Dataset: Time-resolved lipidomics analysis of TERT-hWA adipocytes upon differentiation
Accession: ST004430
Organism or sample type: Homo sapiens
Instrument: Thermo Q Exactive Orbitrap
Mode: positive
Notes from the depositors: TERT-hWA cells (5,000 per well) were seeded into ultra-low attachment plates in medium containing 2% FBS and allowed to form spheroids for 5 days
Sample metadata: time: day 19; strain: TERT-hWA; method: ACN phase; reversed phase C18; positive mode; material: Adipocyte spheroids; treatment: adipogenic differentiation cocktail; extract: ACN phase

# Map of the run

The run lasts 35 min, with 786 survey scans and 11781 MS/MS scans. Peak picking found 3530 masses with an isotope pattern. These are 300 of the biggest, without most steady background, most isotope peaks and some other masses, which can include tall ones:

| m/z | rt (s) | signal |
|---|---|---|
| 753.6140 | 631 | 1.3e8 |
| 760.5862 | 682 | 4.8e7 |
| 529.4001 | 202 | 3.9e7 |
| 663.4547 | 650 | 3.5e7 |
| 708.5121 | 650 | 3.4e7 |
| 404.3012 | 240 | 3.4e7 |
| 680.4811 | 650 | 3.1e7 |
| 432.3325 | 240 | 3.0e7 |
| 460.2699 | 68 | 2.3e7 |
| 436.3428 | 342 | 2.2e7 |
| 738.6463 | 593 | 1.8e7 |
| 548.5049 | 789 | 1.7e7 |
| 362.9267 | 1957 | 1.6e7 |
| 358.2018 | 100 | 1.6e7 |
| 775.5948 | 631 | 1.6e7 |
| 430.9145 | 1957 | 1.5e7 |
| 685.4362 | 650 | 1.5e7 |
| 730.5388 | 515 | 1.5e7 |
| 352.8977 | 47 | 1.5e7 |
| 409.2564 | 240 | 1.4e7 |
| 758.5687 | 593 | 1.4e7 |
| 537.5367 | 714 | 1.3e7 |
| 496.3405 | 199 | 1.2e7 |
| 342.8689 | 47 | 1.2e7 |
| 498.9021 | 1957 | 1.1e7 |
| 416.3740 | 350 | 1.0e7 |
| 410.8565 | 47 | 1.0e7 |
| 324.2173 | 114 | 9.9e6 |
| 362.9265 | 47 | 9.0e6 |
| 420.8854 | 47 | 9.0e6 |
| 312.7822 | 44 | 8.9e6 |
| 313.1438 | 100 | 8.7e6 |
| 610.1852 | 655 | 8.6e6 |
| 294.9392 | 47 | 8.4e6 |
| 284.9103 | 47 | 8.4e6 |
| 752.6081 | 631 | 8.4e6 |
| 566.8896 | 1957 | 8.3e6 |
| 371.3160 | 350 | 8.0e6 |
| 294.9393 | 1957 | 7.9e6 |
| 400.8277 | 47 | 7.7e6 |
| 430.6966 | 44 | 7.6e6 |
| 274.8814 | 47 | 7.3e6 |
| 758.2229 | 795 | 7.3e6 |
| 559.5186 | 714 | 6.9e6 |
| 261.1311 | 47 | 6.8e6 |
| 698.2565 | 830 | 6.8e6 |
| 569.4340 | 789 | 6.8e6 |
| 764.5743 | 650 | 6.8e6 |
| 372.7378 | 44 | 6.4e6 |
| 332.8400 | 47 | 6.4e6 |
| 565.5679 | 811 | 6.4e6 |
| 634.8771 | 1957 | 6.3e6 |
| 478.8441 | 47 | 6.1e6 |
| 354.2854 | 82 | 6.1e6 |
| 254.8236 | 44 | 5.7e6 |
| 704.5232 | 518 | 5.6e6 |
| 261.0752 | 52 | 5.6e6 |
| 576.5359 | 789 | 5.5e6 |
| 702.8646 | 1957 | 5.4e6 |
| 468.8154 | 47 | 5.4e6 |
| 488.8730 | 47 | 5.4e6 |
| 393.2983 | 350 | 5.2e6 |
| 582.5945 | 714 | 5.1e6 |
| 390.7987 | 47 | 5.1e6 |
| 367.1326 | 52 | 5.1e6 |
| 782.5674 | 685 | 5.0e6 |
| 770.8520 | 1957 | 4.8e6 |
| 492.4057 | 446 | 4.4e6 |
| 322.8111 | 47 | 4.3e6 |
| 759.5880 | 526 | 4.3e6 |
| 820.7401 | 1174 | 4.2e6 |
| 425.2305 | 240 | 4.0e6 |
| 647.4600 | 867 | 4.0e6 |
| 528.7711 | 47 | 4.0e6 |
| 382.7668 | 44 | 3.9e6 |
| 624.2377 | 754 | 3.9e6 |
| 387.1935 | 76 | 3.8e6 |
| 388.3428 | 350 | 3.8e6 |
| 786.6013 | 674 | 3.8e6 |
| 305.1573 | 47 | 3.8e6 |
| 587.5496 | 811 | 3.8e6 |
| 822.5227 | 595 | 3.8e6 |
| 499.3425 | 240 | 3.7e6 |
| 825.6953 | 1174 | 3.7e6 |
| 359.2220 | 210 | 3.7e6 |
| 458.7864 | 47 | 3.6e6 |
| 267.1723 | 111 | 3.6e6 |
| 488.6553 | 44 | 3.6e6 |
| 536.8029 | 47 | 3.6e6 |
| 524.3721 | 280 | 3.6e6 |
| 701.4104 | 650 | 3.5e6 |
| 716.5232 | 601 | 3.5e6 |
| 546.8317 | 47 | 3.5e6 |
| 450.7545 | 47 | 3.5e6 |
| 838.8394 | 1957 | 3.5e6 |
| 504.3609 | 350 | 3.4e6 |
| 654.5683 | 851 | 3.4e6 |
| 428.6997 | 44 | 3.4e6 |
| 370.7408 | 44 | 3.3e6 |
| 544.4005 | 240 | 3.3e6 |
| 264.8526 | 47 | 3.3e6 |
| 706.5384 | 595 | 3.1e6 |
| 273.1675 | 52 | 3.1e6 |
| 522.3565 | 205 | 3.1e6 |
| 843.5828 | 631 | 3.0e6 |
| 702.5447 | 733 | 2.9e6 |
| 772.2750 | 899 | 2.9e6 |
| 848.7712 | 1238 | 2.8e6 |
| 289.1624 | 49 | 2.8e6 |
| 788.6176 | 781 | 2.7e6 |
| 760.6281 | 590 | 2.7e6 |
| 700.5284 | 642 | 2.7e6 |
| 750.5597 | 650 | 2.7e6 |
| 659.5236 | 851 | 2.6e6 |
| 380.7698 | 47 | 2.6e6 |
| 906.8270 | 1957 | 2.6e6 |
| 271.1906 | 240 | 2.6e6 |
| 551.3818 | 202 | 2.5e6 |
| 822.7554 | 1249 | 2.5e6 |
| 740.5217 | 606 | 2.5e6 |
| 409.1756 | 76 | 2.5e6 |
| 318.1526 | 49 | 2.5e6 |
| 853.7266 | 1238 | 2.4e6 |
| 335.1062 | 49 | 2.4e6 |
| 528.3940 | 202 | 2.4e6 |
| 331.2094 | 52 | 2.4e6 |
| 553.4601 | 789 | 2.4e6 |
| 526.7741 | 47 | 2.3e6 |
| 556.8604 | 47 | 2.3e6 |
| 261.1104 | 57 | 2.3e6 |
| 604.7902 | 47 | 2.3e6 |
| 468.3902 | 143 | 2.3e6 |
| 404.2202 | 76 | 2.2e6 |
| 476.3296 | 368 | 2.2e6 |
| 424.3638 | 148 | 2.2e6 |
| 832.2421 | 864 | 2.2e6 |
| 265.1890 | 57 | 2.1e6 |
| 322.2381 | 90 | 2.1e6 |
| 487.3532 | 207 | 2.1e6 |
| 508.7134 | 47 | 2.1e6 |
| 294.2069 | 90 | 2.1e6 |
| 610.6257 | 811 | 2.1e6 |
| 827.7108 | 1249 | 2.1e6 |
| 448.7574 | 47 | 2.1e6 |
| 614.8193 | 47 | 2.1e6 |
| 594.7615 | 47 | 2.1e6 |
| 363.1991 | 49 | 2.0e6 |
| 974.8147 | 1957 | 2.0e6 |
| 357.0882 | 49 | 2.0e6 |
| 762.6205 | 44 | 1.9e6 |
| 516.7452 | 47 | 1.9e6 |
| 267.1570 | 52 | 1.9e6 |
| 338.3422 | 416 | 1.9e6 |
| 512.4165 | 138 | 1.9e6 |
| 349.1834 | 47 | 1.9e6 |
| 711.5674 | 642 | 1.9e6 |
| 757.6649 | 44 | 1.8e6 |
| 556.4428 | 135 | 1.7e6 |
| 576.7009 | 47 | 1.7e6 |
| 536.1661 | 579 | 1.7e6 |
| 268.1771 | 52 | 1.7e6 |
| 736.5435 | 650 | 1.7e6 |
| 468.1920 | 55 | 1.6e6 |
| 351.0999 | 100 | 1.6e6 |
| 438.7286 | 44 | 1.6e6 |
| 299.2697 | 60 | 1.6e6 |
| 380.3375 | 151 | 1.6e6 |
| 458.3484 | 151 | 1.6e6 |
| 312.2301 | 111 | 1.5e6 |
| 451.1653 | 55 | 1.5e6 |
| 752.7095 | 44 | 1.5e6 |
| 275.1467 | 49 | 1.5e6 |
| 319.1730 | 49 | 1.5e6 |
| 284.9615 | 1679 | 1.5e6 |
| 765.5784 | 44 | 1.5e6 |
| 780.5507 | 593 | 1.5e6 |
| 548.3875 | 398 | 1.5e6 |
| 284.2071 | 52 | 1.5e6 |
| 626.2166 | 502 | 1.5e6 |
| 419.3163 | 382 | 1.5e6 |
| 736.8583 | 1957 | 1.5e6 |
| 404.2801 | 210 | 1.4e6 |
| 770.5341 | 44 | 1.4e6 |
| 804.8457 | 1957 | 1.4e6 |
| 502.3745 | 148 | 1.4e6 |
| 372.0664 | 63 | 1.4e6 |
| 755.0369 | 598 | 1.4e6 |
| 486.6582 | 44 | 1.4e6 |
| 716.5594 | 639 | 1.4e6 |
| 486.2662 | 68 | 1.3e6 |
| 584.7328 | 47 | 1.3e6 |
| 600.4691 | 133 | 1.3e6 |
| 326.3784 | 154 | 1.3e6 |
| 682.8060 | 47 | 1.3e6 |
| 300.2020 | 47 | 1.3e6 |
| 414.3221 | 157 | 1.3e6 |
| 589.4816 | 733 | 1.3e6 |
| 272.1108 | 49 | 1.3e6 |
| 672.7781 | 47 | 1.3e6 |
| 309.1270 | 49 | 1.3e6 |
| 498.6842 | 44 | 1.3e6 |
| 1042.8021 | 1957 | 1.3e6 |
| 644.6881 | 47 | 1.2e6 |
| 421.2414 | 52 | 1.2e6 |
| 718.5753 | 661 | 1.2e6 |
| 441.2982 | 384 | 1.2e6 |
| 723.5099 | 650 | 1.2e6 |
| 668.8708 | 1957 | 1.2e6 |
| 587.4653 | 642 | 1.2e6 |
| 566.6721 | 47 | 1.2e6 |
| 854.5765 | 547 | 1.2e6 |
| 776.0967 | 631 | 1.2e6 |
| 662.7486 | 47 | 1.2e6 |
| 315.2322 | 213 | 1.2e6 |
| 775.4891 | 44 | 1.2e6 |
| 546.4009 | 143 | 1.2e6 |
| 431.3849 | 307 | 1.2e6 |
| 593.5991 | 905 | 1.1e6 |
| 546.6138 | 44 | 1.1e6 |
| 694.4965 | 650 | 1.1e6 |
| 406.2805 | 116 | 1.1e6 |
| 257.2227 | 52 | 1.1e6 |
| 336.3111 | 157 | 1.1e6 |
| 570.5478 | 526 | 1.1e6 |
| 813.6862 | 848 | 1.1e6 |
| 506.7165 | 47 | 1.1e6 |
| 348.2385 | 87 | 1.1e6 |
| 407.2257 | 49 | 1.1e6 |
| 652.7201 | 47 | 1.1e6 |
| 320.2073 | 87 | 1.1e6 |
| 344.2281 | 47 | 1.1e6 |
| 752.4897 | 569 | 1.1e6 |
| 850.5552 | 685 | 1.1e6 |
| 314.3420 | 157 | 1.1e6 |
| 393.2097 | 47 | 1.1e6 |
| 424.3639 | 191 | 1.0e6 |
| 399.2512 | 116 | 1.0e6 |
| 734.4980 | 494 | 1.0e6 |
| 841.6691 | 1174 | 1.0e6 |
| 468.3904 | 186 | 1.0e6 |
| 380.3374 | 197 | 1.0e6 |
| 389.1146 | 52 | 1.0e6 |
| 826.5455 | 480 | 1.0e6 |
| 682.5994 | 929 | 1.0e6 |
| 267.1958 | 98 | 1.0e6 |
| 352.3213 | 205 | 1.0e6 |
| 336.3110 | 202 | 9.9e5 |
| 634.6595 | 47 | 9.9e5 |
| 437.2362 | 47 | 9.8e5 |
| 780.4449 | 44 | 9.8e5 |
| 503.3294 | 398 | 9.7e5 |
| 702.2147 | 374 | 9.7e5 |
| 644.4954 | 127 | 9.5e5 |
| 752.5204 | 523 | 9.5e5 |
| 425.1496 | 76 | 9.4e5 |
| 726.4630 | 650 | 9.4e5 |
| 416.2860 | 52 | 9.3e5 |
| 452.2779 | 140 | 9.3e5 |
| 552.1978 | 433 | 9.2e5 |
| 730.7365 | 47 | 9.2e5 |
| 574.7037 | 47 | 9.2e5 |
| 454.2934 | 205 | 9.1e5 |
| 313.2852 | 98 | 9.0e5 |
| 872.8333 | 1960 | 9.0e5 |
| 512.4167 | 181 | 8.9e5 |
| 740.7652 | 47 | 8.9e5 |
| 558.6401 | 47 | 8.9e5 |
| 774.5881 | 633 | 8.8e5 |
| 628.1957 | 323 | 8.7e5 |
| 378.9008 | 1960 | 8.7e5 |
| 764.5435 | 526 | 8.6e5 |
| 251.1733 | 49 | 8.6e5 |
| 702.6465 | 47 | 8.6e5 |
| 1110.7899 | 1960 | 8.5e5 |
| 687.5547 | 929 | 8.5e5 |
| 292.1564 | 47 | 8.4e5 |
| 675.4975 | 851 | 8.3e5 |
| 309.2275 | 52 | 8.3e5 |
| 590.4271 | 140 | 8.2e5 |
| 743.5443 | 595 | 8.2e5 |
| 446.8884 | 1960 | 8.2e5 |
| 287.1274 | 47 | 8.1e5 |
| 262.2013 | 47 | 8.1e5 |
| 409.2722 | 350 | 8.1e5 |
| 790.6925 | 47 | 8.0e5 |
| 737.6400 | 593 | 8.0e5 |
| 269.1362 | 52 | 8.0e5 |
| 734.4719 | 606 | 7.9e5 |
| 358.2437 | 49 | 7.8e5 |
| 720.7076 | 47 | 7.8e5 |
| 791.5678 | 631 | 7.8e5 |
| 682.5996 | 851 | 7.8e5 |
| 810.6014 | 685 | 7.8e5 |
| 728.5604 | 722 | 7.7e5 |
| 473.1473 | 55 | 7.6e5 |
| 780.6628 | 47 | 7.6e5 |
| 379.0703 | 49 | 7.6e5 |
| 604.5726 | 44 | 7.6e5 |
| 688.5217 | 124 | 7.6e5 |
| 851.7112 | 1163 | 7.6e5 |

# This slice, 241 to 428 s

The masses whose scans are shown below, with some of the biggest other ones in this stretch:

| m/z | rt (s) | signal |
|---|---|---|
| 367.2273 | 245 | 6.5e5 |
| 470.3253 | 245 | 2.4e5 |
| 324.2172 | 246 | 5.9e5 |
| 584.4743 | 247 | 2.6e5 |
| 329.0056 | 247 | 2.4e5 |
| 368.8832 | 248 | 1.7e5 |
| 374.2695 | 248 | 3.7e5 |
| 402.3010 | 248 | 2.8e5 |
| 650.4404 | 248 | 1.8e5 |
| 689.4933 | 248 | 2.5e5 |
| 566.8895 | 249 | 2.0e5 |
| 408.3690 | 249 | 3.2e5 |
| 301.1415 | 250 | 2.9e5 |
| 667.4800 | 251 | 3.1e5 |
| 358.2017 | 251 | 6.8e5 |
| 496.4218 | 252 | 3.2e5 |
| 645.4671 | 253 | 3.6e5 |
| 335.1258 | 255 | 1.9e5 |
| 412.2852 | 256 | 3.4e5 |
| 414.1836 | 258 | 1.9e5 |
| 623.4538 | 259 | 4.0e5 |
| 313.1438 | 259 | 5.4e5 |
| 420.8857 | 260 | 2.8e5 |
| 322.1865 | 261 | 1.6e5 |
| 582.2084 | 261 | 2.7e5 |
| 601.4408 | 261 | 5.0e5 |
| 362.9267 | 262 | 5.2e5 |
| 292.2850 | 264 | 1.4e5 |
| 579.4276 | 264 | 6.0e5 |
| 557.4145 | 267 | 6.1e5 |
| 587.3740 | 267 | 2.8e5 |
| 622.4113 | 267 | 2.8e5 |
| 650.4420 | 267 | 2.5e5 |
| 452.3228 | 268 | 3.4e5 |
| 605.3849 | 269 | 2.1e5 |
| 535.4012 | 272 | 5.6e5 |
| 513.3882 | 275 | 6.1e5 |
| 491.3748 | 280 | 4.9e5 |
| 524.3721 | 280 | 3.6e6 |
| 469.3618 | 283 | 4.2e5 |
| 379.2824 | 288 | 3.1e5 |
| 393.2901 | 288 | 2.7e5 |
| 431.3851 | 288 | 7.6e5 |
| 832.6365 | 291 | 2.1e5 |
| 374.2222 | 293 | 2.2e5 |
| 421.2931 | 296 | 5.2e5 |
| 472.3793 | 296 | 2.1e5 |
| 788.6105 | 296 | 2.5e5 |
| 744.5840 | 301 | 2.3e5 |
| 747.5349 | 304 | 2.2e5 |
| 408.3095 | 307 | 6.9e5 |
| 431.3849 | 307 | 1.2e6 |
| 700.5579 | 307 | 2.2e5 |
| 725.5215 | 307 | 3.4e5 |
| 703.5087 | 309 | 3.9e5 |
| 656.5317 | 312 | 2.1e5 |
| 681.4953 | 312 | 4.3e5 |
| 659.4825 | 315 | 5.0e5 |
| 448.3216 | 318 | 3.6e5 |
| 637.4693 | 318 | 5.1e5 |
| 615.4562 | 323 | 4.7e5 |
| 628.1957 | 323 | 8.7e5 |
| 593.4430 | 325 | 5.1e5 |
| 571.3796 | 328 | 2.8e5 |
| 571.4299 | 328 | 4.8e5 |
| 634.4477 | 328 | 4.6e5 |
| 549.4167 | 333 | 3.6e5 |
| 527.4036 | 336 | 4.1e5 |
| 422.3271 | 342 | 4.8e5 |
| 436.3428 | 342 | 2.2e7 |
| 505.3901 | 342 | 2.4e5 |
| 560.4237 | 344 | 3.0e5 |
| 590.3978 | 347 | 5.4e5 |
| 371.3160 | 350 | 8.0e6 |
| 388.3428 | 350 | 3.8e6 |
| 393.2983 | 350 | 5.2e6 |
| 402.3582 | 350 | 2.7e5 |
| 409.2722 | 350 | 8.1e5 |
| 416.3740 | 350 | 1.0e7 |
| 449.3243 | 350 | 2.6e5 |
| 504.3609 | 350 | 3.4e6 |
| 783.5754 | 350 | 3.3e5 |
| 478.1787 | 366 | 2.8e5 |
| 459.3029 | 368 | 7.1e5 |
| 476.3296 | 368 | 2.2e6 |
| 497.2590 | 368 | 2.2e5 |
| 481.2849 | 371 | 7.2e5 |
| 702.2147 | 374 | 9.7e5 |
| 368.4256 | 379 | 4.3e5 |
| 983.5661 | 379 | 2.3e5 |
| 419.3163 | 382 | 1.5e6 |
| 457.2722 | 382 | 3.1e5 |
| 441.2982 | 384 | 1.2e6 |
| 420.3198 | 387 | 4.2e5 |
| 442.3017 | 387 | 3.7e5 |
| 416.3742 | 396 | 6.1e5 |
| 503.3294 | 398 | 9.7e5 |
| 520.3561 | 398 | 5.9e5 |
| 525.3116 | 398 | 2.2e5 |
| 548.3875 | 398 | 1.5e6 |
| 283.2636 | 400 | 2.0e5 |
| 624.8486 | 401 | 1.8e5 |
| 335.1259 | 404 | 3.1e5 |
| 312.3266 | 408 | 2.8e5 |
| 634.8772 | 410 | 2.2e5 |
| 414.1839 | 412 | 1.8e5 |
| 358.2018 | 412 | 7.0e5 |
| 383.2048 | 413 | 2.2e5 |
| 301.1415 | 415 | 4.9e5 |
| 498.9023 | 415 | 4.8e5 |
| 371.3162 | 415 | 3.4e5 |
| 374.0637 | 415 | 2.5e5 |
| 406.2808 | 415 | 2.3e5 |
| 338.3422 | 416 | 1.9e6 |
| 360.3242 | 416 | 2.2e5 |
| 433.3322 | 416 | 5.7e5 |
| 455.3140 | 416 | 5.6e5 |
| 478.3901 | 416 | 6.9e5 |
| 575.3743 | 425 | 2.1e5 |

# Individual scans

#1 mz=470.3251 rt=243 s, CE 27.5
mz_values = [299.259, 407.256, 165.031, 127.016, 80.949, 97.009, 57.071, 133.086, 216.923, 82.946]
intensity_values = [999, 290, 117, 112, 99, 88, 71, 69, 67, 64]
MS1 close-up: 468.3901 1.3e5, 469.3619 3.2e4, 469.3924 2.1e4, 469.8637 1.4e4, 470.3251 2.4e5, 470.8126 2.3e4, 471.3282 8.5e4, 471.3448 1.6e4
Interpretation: Fragments with one fitting formula: 133.086 C6H13O3+. Formula candidates: C22H49NO7P+, score 0.47.

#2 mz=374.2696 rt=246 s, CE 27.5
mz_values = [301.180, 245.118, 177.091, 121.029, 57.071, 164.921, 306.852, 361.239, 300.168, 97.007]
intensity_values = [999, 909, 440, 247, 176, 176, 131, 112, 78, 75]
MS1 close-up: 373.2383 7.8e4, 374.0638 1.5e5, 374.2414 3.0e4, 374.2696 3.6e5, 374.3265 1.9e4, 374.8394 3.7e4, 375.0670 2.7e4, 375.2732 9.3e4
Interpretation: Likely formula C23H32O3 ([M+NH4]+, ion C23H36NO3+).
Peak assignments: 57.071 C4H9+ | 121.029 C7H5O2+ | 177.091 C11H13O2+ | 245.118 C15H17O3+ | 301.180 C19H25O3+ loss of C4H11N

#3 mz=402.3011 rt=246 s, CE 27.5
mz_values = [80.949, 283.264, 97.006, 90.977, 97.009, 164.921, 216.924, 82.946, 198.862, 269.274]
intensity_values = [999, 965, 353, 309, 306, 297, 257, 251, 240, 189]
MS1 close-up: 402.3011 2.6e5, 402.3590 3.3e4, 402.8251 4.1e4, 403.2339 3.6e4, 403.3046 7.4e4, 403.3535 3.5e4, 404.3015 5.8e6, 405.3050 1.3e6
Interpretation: Best ion formula, uncertain: C25H40NO3+. Some main peaks are unassigned, so the spectrum may be mixed.

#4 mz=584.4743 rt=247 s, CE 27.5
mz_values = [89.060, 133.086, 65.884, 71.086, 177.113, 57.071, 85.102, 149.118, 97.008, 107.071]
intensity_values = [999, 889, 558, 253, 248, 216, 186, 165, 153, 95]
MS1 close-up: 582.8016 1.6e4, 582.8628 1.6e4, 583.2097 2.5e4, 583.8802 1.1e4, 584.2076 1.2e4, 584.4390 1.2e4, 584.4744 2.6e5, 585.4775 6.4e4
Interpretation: Tentatively CCCCCCCCCCCCCCOCCOCCOCCOCCOCCOCCOCCOCCO or a related isomer (C30H62O9, [M+NH4]+).
Peak assignments: 57.071 C4H9+ | 71.086 C5H11+ | 85.102 C6H13+ | 89.060 C4H9O2+ | 107.071 C4H11O3+ | 133.086 C6H13O3+ | 149.118 C7H17O3+ | 177.113 C8H17O4+

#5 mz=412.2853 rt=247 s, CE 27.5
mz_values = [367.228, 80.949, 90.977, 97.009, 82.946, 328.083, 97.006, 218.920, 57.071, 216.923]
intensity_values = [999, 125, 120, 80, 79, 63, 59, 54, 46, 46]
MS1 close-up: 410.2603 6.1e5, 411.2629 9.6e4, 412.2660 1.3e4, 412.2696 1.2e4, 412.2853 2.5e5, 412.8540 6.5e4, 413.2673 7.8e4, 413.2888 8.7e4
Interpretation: Mass differences fit C2H7N to 367.228. Formula candidates: C26H38NO3+, score 0.22.

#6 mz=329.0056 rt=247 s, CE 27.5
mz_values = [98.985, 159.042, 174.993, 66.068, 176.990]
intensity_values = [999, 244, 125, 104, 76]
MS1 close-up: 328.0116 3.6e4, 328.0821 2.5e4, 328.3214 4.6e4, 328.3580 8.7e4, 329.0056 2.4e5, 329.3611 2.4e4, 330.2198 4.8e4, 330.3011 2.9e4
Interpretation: Best ion formula, uncertain: C9H19Cl3O4P+. The selected precursor is its M+2 isotope peak.

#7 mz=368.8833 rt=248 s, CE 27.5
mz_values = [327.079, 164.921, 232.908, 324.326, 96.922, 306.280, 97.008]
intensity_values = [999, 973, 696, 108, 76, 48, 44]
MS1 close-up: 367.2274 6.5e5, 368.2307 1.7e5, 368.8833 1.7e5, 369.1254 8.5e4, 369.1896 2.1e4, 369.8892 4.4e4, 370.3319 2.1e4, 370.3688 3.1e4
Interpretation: Reads as inorganic or metal-containing ion.

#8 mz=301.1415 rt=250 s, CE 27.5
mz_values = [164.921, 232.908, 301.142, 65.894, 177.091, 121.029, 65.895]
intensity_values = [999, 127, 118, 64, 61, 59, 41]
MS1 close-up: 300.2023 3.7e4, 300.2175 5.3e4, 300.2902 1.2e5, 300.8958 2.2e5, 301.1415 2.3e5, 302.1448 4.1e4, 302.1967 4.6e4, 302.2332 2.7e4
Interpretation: Ion formula C16H22NaO4+; adduct and structure open. Another ion of the same compound would help confirm this. Some main peaks are unassigned, so the spectrum may be mixed. The spectrum may be mixed.

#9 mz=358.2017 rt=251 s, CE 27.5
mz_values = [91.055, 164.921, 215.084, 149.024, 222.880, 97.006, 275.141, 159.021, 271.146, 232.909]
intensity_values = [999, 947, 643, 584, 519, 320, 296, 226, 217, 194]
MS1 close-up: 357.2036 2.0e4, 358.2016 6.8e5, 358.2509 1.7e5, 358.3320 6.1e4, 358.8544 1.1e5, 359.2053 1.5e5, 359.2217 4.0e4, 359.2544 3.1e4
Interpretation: Best ion formula, uncertain: C21H28NO4+. This scan alone may not settle the call. Some main peaks are unassigned, so the spectrum may be mixed.

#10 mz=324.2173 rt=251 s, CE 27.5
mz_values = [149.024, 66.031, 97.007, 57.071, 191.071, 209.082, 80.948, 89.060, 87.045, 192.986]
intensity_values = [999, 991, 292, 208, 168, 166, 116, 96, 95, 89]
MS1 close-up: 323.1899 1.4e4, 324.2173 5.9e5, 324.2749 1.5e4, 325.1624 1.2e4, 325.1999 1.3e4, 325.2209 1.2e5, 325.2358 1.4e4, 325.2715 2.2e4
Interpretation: Ion formula C18H30NO4+; adduct and structure open. This scan alone may not settle the call.

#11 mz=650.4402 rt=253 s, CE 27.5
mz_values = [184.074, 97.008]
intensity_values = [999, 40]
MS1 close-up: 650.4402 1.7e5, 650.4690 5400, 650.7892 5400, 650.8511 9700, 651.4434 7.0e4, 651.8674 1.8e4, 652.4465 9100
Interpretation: Probably PS O-27:1, C33H64NO9P, as [M+H]+.
Peak assignments: 184.074 C5H15NO4P+

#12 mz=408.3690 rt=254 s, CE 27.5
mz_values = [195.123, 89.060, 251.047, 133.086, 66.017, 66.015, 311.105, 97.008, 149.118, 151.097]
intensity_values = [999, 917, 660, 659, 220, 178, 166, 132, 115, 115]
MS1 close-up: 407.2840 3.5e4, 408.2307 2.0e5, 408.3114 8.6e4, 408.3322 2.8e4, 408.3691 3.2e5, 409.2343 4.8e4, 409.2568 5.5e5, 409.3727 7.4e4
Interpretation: Best ion formula, uncertain: C22H50NO5+. The spectrum may be mixed.
Peak assignments: 149.118 C7H17O3+ | 151.097 C6H15O4+ | 195.123 C8H19O5+
Structure candidates for C22H46O5 [M+NH4]+, most likely first: 2-[2-[2-(2-tetradecoxyethoxy)ethoxy]ethoxy]ethanol, CCCCCCCCCCCCCCOCCOCCOCCOCCO, p=0.39 | CCCCCCCCCCCCC(C)OCCOCCOCCOCCO (in silico), p=0.03 | something else, p=0.58

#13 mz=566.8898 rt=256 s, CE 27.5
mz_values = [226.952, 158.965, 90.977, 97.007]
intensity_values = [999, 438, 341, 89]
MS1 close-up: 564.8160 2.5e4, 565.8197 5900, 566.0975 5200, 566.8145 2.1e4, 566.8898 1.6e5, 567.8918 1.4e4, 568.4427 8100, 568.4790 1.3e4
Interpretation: Reads as salt cluster ion.

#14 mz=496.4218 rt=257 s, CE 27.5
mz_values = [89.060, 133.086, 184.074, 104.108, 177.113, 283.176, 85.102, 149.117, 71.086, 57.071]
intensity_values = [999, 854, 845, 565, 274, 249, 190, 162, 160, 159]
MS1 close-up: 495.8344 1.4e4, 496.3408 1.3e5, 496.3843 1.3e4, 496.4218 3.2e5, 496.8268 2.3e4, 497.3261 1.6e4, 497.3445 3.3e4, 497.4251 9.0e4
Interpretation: Fragments with one fitting formula: 149.117 C7H17O3+, 133.086 C6H13O3+, 104.108 C5H14NO+, 89.060 C4H9O2+, 85.102 C6H13+. Possible markers: 133.086 (polyethylene glycol unit), 104.108 (choline), 89.060 (polyethylene glycol unit).

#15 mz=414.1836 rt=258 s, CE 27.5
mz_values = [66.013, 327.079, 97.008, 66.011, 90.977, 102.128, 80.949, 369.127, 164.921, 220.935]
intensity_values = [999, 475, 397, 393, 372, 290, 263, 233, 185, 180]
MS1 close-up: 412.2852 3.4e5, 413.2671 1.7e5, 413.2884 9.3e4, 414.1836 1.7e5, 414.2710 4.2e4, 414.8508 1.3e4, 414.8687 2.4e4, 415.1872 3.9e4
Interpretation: Mass differences fit C2H7N to 369.127. Fragments with one fitting formula: 102.128 C6H16N+.

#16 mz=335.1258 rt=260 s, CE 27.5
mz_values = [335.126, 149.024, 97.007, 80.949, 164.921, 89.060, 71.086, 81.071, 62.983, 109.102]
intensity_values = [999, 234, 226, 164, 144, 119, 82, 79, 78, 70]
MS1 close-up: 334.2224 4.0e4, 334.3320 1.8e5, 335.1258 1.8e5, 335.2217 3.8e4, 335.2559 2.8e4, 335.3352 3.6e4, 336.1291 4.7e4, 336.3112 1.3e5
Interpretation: Ion formula C19H20NaO4+; adduct and structure open. Another ion of the same compound would help confirm this.

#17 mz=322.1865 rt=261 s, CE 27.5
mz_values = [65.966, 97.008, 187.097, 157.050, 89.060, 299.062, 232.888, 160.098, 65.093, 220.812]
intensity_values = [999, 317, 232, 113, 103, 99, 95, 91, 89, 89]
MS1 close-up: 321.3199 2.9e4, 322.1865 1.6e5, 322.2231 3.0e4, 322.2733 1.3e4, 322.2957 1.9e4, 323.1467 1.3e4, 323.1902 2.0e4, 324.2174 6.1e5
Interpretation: Fragments with one fitting formula: 89.060 C4H9O2+.

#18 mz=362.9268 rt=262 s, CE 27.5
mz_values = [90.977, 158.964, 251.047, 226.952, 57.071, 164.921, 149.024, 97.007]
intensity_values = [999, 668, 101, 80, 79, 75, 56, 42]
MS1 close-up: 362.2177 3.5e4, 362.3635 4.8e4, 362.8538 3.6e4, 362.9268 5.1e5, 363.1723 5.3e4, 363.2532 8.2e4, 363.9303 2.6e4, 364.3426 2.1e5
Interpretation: Reads as salt cluster ion.

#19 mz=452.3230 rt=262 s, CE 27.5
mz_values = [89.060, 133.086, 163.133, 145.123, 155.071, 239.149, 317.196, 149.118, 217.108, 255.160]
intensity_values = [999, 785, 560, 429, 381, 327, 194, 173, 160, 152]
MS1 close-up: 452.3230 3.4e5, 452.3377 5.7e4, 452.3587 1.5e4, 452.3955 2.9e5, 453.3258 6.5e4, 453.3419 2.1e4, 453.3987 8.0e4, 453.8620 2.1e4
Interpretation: [M+NH4]+ of C22H42O8, probably Bis[2-(2-butoxyethoxy)ethyl] hexandioate, CCCCOCCOCCOC(=O)CCCCC(=O)OCCOCCOCCCC. The spectrum may be mixed.
Peak assignments: 89.060 C4H9O2+ | 133.086 C6H13O3+ | 145.123 C8H17O2+ | 149.118 C7H17O3+ | 155.071 C8H11O3+ | 163.133 C8H19O3+ | 217.108 C10H17O5+ | 239.149 C10H23O6+
Structure candidates for C22H42O8 [M+NH4]+, most likely first: Bis[2-(2-butoxyethoxy)ethyl] hexandioate, CCCCOCCOCCOC(=O)CCCCC(=O)OCCOCCOCCCC, p=0.71 | something else, p=0.29

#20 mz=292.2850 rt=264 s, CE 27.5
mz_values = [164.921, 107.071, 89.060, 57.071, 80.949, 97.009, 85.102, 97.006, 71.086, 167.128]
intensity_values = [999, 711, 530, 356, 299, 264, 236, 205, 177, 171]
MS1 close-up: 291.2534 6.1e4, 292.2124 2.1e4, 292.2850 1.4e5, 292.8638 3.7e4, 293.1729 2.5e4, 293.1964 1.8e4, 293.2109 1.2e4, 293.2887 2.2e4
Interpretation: Ion formula C16H38NO3+; adduct and structure open. This scan alone may not settle the call. Some main peaks are unassigned, so the spectrum may be mixed.

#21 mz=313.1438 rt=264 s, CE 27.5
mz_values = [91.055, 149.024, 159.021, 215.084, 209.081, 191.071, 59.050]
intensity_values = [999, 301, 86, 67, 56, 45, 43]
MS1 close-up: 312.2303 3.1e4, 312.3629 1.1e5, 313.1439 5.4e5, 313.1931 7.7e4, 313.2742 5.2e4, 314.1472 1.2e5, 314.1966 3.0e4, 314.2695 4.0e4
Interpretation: [M+H]+ of C19H20O4; probably Benzyl butyl phthalate, CCCCOC(=O)c1ccccc1C(=O)OCc1ccccc1 or a near isomer.
Peak assignments: 59.050 C3H7O+ | 91.055 C7H7+ | 149.024 C8H5O3+ | 191.071 C11H11O3+ | 209.081 C11H13O4+

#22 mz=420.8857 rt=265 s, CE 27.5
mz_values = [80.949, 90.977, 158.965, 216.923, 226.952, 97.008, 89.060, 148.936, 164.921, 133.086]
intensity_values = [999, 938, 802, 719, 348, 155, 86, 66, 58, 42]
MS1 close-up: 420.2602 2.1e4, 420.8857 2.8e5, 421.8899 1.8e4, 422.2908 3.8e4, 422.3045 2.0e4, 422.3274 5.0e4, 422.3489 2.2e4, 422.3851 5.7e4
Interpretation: Reads as inorganic or metal-containing ion.

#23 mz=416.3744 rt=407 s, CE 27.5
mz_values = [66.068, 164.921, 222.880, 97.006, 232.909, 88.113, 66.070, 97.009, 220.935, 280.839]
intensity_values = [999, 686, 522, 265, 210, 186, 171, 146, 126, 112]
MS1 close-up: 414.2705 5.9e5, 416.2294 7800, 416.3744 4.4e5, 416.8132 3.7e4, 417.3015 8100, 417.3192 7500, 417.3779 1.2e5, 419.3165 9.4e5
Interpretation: Best ion formula, uncertain: C24H50NO4+. This scan alone may not settle the call. Some main peaks are unassigned, so the spectrum may be mixed.

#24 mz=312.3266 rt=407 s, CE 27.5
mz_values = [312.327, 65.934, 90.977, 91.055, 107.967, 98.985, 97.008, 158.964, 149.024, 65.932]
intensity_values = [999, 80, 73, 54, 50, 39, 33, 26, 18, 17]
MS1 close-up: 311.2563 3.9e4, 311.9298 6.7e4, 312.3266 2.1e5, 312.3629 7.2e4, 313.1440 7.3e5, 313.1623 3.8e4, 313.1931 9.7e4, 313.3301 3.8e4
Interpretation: Best ion formula, uncertain: C20H42NO+. This scan alone may not settle the call. The spectrum may be mixed.

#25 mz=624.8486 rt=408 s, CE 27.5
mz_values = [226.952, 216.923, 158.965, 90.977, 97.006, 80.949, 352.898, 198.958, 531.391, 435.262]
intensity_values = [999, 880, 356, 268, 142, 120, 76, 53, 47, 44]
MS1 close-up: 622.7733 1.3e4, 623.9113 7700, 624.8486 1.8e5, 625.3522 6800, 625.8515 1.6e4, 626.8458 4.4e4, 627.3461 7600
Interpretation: Reads as inorganic or metal-containing ion.

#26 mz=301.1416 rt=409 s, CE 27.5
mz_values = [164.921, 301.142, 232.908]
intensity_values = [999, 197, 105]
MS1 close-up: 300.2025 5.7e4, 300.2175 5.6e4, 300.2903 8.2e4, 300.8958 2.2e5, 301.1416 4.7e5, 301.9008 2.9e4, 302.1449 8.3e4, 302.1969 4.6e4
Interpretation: Ion formula C16H22NaO4+; adduct and structure open. Another ion of the same compound would help confirm this. Some main peaks are unassigned, so the spectrum may be mixed.

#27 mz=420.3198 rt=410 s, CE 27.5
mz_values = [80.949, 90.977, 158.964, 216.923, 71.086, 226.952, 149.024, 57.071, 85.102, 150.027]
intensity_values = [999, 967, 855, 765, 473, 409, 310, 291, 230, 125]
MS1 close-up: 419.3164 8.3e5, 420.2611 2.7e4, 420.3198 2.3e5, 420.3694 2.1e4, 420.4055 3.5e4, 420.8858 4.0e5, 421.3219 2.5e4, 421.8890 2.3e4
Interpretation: Ion formula C26H43O4+; adduct and structure open. The selected precursor is its M+1 isotope peak.

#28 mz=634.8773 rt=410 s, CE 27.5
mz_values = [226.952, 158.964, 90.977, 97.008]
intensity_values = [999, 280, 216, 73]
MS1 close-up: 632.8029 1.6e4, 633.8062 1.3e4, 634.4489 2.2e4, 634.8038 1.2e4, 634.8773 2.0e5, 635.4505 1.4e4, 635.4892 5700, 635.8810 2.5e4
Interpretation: Reads as salt cluster ion.

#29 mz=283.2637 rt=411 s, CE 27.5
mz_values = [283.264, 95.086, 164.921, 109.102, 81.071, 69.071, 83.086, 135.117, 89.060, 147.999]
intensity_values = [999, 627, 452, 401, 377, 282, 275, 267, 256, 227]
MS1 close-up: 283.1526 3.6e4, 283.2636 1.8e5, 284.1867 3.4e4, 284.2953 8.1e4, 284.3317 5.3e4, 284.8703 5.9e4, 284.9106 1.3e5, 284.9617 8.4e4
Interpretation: Likely formula C18H34O2 ([M+H]+, ion C18H35O2+).
Peak assignments: 69.071 C5H9+ | 81.071 C6H9+ | 83.086 C6H11+ | 95.086 C7H11+ | 109.102 C8H13+ | 135.117 C10H15+ | 283.264 C18H35O2+ precursor

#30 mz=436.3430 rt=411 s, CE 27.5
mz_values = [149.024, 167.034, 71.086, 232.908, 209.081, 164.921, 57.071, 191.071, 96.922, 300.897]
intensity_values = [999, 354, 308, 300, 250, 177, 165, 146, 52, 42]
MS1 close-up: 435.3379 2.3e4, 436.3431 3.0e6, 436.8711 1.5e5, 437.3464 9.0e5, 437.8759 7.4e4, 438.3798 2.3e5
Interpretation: Tentatively Diisononyl phthalate, CC(C)CCCCCCOC(=O)c1ccccc1C(=O)OCCCCCCC(C)C or a related isomer (C26H42O4, [M+NH4]+).
Peak assignments: 57.071 C4H9+ | 71.086 C5H11+ | 149.024 C8H5O3+ | 167.034 C8H7O4+ | 191.071 C11H11O3+ | 209.081 C11H13O4+
Structure candidates for C26H42O4 [M+NH4]+, most likely first: Diisononyl phthalate, CC(C)CCCCCCOC(=O)c1ccccc1C(=O)OCCCCCCC(C)C, p=0.27 | 3-O-pentadecyl 1-O-propyl benzene-1,3-dicarboxylate, CCCCCCCCCCCCCCCOC(=O)c1cccc(C(=O)OCCC)c1, p=0.03 | Dinonyl phthalate, CCCCCCCCCOC(=O)c1ccccc1C(=O)OCCCCCCCCC, p=0.03 | Octyl decyl phthalate, CCCCCCCCCCOC(=O)c1ccccc1C(=O)OCCCCCCCC, p=0.03 | something else, p=0.64

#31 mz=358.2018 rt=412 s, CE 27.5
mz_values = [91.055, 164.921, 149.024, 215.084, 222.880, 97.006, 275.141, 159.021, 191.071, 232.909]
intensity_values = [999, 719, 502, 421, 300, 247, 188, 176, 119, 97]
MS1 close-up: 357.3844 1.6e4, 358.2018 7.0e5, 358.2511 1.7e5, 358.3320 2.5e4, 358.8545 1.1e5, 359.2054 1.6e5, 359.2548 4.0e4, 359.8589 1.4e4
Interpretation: Best ion formula, uncertain: C21H28NO4+. This scan alone may not settle the call. Some main peaks are unassigned, so the spectrum may be mixed.

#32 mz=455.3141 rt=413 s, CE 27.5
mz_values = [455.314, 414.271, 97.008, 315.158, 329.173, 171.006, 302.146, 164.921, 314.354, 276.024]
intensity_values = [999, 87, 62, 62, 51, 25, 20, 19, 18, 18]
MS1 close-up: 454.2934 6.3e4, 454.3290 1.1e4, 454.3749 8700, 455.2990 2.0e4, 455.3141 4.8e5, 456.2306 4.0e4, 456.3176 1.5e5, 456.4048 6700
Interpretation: Ion formula C27H44NaO4+; adduct and structure open. This scan alone may not settle the call.

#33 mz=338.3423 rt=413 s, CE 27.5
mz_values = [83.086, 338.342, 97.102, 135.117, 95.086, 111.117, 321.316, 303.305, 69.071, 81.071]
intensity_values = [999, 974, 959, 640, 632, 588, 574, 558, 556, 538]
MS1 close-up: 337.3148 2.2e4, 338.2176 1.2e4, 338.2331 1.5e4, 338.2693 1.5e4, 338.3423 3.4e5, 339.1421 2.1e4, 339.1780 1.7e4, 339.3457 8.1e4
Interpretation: Tentatively the lipid FA 22:1 amide (C22H43NO, [M+H]+).
Peak assignments: 69.071 C5H9+ | 81.071 C6H9+ | 83.086 C6H11+ | 95.086 C7H11+ | 97.102 C7H13+ | 111.117 C8H15+ | 135.117 C10H15+ | 303.305 C22H39+ loss of H2O + NH3 | 321.316 C22H41O+ loss of NH3 | 338.342 C22H44NO+ precursor

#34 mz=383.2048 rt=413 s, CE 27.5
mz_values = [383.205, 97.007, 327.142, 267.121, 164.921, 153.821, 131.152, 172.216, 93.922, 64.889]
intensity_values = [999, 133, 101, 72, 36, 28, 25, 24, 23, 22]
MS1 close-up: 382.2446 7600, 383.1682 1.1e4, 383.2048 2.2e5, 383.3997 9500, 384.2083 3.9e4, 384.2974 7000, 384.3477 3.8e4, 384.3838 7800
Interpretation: Ion formula C18H32NaO7+; adduct and structure open. This scan alone may not settle the call.

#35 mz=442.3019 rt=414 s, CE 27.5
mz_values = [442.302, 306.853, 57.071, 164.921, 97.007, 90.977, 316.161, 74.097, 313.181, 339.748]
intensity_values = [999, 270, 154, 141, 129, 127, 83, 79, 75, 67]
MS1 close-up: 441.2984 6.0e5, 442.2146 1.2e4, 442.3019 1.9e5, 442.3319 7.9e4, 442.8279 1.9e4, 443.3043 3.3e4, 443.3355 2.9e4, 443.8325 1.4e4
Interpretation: Ion formula C26H42NaO4+; adduct and structure open. The selected precursor is its M+1 isotope peak.

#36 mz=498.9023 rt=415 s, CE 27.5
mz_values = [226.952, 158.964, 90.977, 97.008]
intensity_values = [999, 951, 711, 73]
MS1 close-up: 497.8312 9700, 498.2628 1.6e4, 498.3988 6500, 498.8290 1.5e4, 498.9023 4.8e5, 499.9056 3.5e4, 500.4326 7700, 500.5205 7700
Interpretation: Reads as salt cluster ion.

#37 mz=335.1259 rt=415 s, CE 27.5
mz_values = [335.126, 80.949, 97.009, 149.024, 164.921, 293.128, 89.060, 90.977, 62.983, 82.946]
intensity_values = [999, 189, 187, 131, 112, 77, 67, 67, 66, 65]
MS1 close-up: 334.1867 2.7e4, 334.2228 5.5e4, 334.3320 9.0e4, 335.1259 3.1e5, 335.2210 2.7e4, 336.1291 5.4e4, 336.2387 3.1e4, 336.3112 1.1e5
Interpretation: Ion formula C19H20NaO4+; adduct and structure open. Another ion of the same compound would help confirm this.

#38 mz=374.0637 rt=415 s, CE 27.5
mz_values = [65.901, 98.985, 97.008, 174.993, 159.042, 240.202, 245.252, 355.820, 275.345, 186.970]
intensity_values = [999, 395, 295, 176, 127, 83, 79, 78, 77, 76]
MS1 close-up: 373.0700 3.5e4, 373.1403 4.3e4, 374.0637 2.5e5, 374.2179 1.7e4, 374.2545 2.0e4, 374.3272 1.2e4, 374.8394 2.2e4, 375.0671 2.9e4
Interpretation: Reads as inorganic or metal-containing ion.

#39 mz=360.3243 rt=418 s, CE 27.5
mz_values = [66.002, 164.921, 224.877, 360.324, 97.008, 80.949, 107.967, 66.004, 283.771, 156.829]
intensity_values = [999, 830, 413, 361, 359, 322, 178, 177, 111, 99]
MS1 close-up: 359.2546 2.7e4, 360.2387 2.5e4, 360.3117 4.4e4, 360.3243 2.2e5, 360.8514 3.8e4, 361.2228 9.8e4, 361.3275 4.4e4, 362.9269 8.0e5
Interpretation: Comes out with scan 33, and the two masses fit one molecule, C22H43NO, as [M+H]+ there and [M+Na]+ here. So this ion is probably C22H43NNaO+.

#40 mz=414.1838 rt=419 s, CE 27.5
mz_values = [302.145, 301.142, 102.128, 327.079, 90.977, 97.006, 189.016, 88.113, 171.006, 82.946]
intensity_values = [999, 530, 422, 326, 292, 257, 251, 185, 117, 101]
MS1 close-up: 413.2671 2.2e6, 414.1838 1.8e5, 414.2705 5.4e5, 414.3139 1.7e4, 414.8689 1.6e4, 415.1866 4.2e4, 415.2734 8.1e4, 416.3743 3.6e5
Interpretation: Fragments with one fitting formula: 102.128 C6H16N+, 88.113 C5H14N+. The spectrum may be mixed.

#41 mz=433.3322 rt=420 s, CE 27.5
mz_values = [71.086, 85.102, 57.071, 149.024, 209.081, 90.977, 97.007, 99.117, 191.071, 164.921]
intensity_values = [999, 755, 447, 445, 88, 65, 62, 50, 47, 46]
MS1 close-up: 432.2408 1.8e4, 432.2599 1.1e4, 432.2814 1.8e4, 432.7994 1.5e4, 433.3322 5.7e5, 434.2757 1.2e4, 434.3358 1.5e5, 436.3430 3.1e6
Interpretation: Likely formula C27H44O4 ([M+H]+, ion C27H45O4+). Likely class: Benzene and substituted derivatives.
Peak assignments: 57.071 C4H9+ | 71.086 C5H11+ | 85.102 C6H13+ | 99.117 C7H15+ | 149.024 C8H5O3+ | 191.071 C11H11O3+ | 209.081 C11H13O4+
Structure candidates for C27H44O4 [M+H]+, most likely first: CC(C)CCCCCCCOC(=O)c1ccccc1C(=O)OCCCCCCC(C)C, p=0.14 | 2-O-decyl 1-O-nonyl benzene-1,2-dicarboxylate, CCCCCCCCCCOC(=O)c1ccccc1C(=O)OCCCCCCCCC, p=0.09 | something else, p=0.77

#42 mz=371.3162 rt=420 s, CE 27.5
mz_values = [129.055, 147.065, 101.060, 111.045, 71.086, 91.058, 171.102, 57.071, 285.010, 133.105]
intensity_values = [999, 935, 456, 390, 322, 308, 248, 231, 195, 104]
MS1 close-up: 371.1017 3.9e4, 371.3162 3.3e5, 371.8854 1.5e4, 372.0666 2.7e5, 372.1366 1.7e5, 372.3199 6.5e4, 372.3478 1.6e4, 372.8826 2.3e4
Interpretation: [M+H]+ of C22H42O4; best candidate, uncertain: Di(2-ethylhexyl) adipate, CCCCC(CC)COC(=O)CCCCC(=O)OCC(CC)CCCC.
Peak assignments: 57.071 C4H9+ | 71.086 C5H11+ | 101.060 C5H9O2+ | 111.045 C6H7O2+ | 129.055 C6H9O3+ | 147.065 C6H11O4+ | 171.102 C9H15O3+
Structure candidates for C22H42O4 [M+H]+, most likely first: Di(2-ethylhexyl) adipate, CCCCC(CC)COC(=O)CCCCC(=O)OCC(CC)CCCC, p=0.66 | Dioctyl adipate, CCCCCCCCOC(=O)CCCCC(=O)OCCCCCCCC, p=0.08 | something else, p=0.26

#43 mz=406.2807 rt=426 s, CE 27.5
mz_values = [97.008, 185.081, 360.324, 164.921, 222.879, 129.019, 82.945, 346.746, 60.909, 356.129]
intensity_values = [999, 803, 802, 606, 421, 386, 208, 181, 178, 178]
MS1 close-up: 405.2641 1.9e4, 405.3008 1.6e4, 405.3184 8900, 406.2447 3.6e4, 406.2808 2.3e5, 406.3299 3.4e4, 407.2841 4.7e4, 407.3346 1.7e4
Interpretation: Best ion formula, uncertain: C20H40NO7+. The call may need more than this one scan. Some main peaks are unassigned, so the spectrum may be mixed.

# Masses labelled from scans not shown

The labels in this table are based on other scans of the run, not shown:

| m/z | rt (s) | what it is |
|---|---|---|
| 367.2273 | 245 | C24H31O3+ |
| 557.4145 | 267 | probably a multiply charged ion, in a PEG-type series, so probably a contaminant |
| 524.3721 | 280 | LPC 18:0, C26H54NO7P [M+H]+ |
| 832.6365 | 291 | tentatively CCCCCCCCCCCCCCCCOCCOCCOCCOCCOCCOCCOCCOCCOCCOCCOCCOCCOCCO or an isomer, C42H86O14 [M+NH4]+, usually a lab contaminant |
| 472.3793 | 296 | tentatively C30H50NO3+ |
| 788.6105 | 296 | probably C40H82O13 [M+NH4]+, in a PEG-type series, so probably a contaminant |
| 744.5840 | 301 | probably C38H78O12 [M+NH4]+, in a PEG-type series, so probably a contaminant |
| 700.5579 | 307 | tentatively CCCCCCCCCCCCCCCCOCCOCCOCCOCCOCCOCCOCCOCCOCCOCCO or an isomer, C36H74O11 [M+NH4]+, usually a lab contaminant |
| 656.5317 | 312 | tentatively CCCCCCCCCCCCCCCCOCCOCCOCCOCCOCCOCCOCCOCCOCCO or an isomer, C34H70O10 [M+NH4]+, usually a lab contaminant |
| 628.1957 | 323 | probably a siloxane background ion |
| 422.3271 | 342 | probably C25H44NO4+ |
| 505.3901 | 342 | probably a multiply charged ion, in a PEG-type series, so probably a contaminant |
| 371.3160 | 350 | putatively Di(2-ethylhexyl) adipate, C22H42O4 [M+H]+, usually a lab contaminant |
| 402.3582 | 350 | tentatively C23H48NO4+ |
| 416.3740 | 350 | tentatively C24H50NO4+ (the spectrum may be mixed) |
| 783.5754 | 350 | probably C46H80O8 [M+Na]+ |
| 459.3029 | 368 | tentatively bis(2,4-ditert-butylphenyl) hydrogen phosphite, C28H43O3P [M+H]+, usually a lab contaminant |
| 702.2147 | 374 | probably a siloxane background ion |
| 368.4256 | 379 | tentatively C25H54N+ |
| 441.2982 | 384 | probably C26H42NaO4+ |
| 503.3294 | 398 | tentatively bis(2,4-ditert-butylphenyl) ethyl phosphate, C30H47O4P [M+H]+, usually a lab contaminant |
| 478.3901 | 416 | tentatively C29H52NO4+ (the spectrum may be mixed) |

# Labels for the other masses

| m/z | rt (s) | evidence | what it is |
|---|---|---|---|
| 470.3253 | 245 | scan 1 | no label |
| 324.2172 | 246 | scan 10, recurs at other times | probably C18H30NO4+ (perhaps background, or a peak's tail) |
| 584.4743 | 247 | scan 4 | tentatively CCCCCCCCCCCCCCOCCOCCOCCOCCOCCOCCOCCOCCO or an isomer, C30H62O9 [M+NH4]+, usually a lab contaminant |
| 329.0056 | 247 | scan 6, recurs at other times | perhaps an isotope peak of C9H19Cl3O4P+ (perhaps background, or a peak's tail) |
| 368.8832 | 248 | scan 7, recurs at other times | probably an inorganic or metal-containing ion (perhaps background, or a peak's tail) |
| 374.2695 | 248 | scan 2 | probably C23H32O3 [M+NH4]+ |
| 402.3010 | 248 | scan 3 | tentatively C25H40NO3+ (the spectrum may be mixed) |
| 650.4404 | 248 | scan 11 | likely PS O-27:1, C33H64NO9P [M+H]+ |
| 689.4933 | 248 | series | probably an ethoxylated polymer, in a series with steps of C2H4O |
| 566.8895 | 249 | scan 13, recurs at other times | probably a salt cluster ion (perhaps background, or a peak's tail) |
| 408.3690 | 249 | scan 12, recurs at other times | tentatively C22H50NO5+ (the spectrum may be mixed) (perhaps background, or a peak's tail) |
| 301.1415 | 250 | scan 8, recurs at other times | probably C16H22NaO4+ (the spectrum may be mixed) (perhaps background, or a peak's tail) |
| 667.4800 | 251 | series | probably an ethoxylated polymer, in a series with steps of C2H4O |
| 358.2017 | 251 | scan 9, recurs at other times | tentatively C21H28NO4+ (the spectrum may be mixed) (perhaps background, or a peak's tail) |
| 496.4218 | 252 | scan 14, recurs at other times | no label (perhaps background, or a peak's tail) |
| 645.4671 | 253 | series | probably an ethoxylated polymer, in a series with steps of C2H4O |
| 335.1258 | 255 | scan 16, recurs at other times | probably C19H20NaO4+ (perhaps background, or a peak's tail) |
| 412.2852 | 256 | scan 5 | no label |
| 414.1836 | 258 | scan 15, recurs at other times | no label (perhaps background, or a peak's tail) |
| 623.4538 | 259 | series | probably an ethoxylated polymer, in a series with steps of C2H4O |
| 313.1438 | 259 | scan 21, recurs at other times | likely Benzyl butyl phthalate or an isomer, C19H20O4 [M+H]+, usually a lab contaminant (perhaps background, or a peak's tail) |
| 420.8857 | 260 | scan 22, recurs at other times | probably an inorganic or metal-containing ion (perhaps background, or a peak's tail) |
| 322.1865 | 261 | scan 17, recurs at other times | no label (perhaps background, or a peak's tail) |
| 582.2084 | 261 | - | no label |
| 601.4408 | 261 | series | probably an ethoxylated polymer, in a series with steps of C2H4O |
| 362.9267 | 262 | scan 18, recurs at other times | probably a salt cluster ion (perhaps background, or a peak's tail) |
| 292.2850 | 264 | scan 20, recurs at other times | probably C16H38NO3+ (the spectrum may be mixed) (perhaps background, or a peak's tail) |
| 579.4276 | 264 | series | probably an ethoxylated polymer, in a series with steps of C2H4O |
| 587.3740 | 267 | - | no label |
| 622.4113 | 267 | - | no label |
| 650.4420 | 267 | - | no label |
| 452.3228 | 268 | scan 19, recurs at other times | likely Bis[2-(2-butoxyethoxy)ethyl] hexandioate, C22H42O8 [M+NH4]+ (the spectrum may be mixed), usually a lab contaminant (perhaps background, or a peak's tail) |
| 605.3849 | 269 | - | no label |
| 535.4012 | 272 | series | probably an ethoxylated polymer, in a series with steps of C2H4O |
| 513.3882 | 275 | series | probably an ethoxylated polymer, in a series with steps of C2H4O |
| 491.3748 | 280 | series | probably an ethoxylated polymer, in a series with steps of C2H4O |
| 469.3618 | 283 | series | probably an ethoxylated polymer, in a series with steps of C2H4O |
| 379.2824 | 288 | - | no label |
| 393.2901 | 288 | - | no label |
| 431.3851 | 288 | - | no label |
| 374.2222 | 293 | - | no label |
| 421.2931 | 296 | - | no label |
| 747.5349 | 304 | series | probably an ethoxylated polymer, in a series with steps of C2H4O |
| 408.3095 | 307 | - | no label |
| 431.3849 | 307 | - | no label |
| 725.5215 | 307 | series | probably an ethoxylated polymer, in a series with steps of C2H4O |
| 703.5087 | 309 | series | probably an ethoxylated polymer, in a series with steps of C2H4O |
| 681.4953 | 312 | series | probably an ethoxylated polymer, in a series with steps of C2H4O |
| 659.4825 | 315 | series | probably an ethoxylated polymer, in a series with steps of C2H4O |
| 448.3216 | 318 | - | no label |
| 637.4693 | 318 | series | probably an ethoxylated polymer, in a series with steps of C2H4O |
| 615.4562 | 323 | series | probably an ethoxylated polymer, in a series with steps of C2H4O |
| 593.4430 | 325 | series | probably an ethoxylated polymer, in a series with steps of C2H4O |
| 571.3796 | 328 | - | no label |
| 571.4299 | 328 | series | probably an ethoxylated polymer, in a series with steps of C2H4O |
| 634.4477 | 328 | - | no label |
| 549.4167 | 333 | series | probably an ethoxylated polymer, in a series with steps of C2H4O |
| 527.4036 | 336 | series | probably an ethoxylated polymer, in a series with steps of C2H4O |
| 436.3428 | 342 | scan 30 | tentatively Diisononyl phthalate or an isomer, C26H42O4 [M+NH4]+, usually a lab contaminant |
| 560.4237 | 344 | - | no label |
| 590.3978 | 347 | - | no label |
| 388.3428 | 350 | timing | probably [M+NH4]+ of the molecule that gives 371.3160 (putatively Di(2-ethylhexyl) adipate), usually a lab contaminant |
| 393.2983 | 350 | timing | probably [M+Na]+ of the molecule that gives 371.3160 (putatively Di(2-ethylhexyl) adipate), usually a lab contaminant |
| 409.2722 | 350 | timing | probably [M+K]+ of the molecule that gives 371.3160 (putatively Di(2-ethylhexyl) adipate), usually a lab contaminant |
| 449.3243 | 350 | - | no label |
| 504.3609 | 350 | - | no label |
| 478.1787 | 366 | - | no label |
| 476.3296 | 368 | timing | probably [M+NH4]+ of the molecule that gives 459.3029 (C28H43O3P), usually a lab contaminant |
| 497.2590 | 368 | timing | probably [M+K]+ of the molecule that gives 459.3029 (C28H43O3P), usually a lab contaminant |
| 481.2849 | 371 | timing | probably [M+Na]+ of the molecule that gives 459.3029 (C28H43O3P), usually a lab contaminant |
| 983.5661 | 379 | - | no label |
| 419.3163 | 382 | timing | probably [M+H]+ of the molecule that gives 441.2982 (C26H42O4) |
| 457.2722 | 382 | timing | probably [M+K]+ of the molecule that gives 441.2982 (C26H42O4) |
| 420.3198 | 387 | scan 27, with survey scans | probably an isotope peak of 419.3163 |
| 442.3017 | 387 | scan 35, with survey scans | probably an isotope peak of 441.2982 |
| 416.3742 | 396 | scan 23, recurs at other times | tentatively C24H50NO4+ (the spectrum may be mixed) (perhaps background, or a peak's tail) |
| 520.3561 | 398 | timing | probably [M+NH4]+ of the molecule that gives 503.3294 (tentatively bis(2,4-ditert-butylphenyl) ethyl phosphate), usually a lab contaminant |
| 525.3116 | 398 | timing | probably [M+Na]+ of the molecule that gives 503.3294 (tentatively bis(2,4-ditert-butylphenyl) ethyl phosphate), usually a lab contaminant |
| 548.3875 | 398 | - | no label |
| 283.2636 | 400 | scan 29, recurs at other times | probably C18H34O2 [M+H]+ (perhaps background, or a peak's tail) |
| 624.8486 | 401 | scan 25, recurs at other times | probably an inorganic or metal-containing ion (perhaps background, or a peak's tail) |
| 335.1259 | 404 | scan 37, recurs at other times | probably C19H20NaO4+ (perhaps background, or a peak's tail) |
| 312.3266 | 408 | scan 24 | tentatively C20H42NO+ (the spectrum may be mixed) |
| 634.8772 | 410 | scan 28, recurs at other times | probably a salt cluster ion (perhaps background, or a peak's tail) |
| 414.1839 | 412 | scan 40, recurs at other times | no label (perhaps background, or a peak's tail) |
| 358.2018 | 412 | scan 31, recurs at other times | tentatively C21H28NO4+ (the spectrum may be mixed) (perhaps background, or a peak's tail) |
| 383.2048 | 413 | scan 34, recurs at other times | probably C18H32NaO7+ (perhaps background, or a peak's tail) |
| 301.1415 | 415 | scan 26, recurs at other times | probably C16H22NaO4+ (the spectrum may be mixed) (perhaps background, or a peak's tail) |
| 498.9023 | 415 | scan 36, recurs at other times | probably a salt cluster ion (perhaps background, or a peak's tail) |
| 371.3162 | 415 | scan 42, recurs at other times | tentatively Di(2-ethylhexyl) adipate, C22H42O4 [M+H]+, usually a lab contaminant (perhaps background, or a peak's tail) |
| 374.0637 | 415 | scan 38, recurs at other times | probably an inorganic or metal-containing ion (perhaps background, or a peak's tail) |
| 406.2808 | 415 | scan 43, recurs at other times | tentatively C20H40NO7+ (the spectrum may be mixed) (perhaps background, or a peak's tail) |
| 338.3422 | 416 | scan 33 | tentatively FA 22:1 amide, C22H43NO [M+H]+, usually a lab contaminant |
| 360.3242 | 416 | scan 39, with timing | probably [M+Na]+ of the molecule that gives 338.3422 (tentatively FA 22:1 amide), usually a lab contaminant |
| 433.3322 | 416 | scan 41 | probably C27H44O4 [M+H]+ |
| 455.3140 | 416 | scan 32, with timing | probably [M+Na]+ of the molecule that gives 433.3322 (C27H44O4) |
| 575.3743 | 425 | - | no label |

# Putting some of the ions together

- At 350 s, 4 masses probably come from one molecule, putatively Di(2-ethylhexyl) adipate (C22H42O4), usually a lab contaminant: 371.3160 [M+H]+, 393.2983 [M+Na]+, 388.3428 [M+NH4]+ and 409.2722 [M+K]+.
- At 368 s, 4 masses probably come from one molecule, tentatively bis(2,4-ditert-butylphenyl) hydrogen phosphite (C28H43O3P), usually a lab contaminant: 459.3029 [M+H]+, 481.2849 [M+Na]+, 476.3296 [M+NH4]+ and 497.2590 [M+K]+.
- At 384 s, 3 masses probably come from one molecule, C26H42O4: 441.2982 [M+Na]+, 419.3163 [M+H]+ and 457.2722 [M+K]+.
- At 398 s, 3 masses probably come from one molecule, tentatively bis(2,4-ditert-butylphenyl) ethyl phosphate (C30H47O4P), usually a lab contaminant: 503.3294 [M+H]+, 525.3116 [M+Na]+ and 520.3561 [M+NH4]+.
- At 416 s, 2 masses probably come from one molecule, tentatively FA 22:1 amide (C22H43NO), usually a lab contaminant: 338.3422 [M+H]+ and 360.3242 [M+Na]+.
- At 416 s, 2 masses probably come from one molecule, C27H44O4: 433.3322 [M+H]+ and 455.3140 [M+Na]+.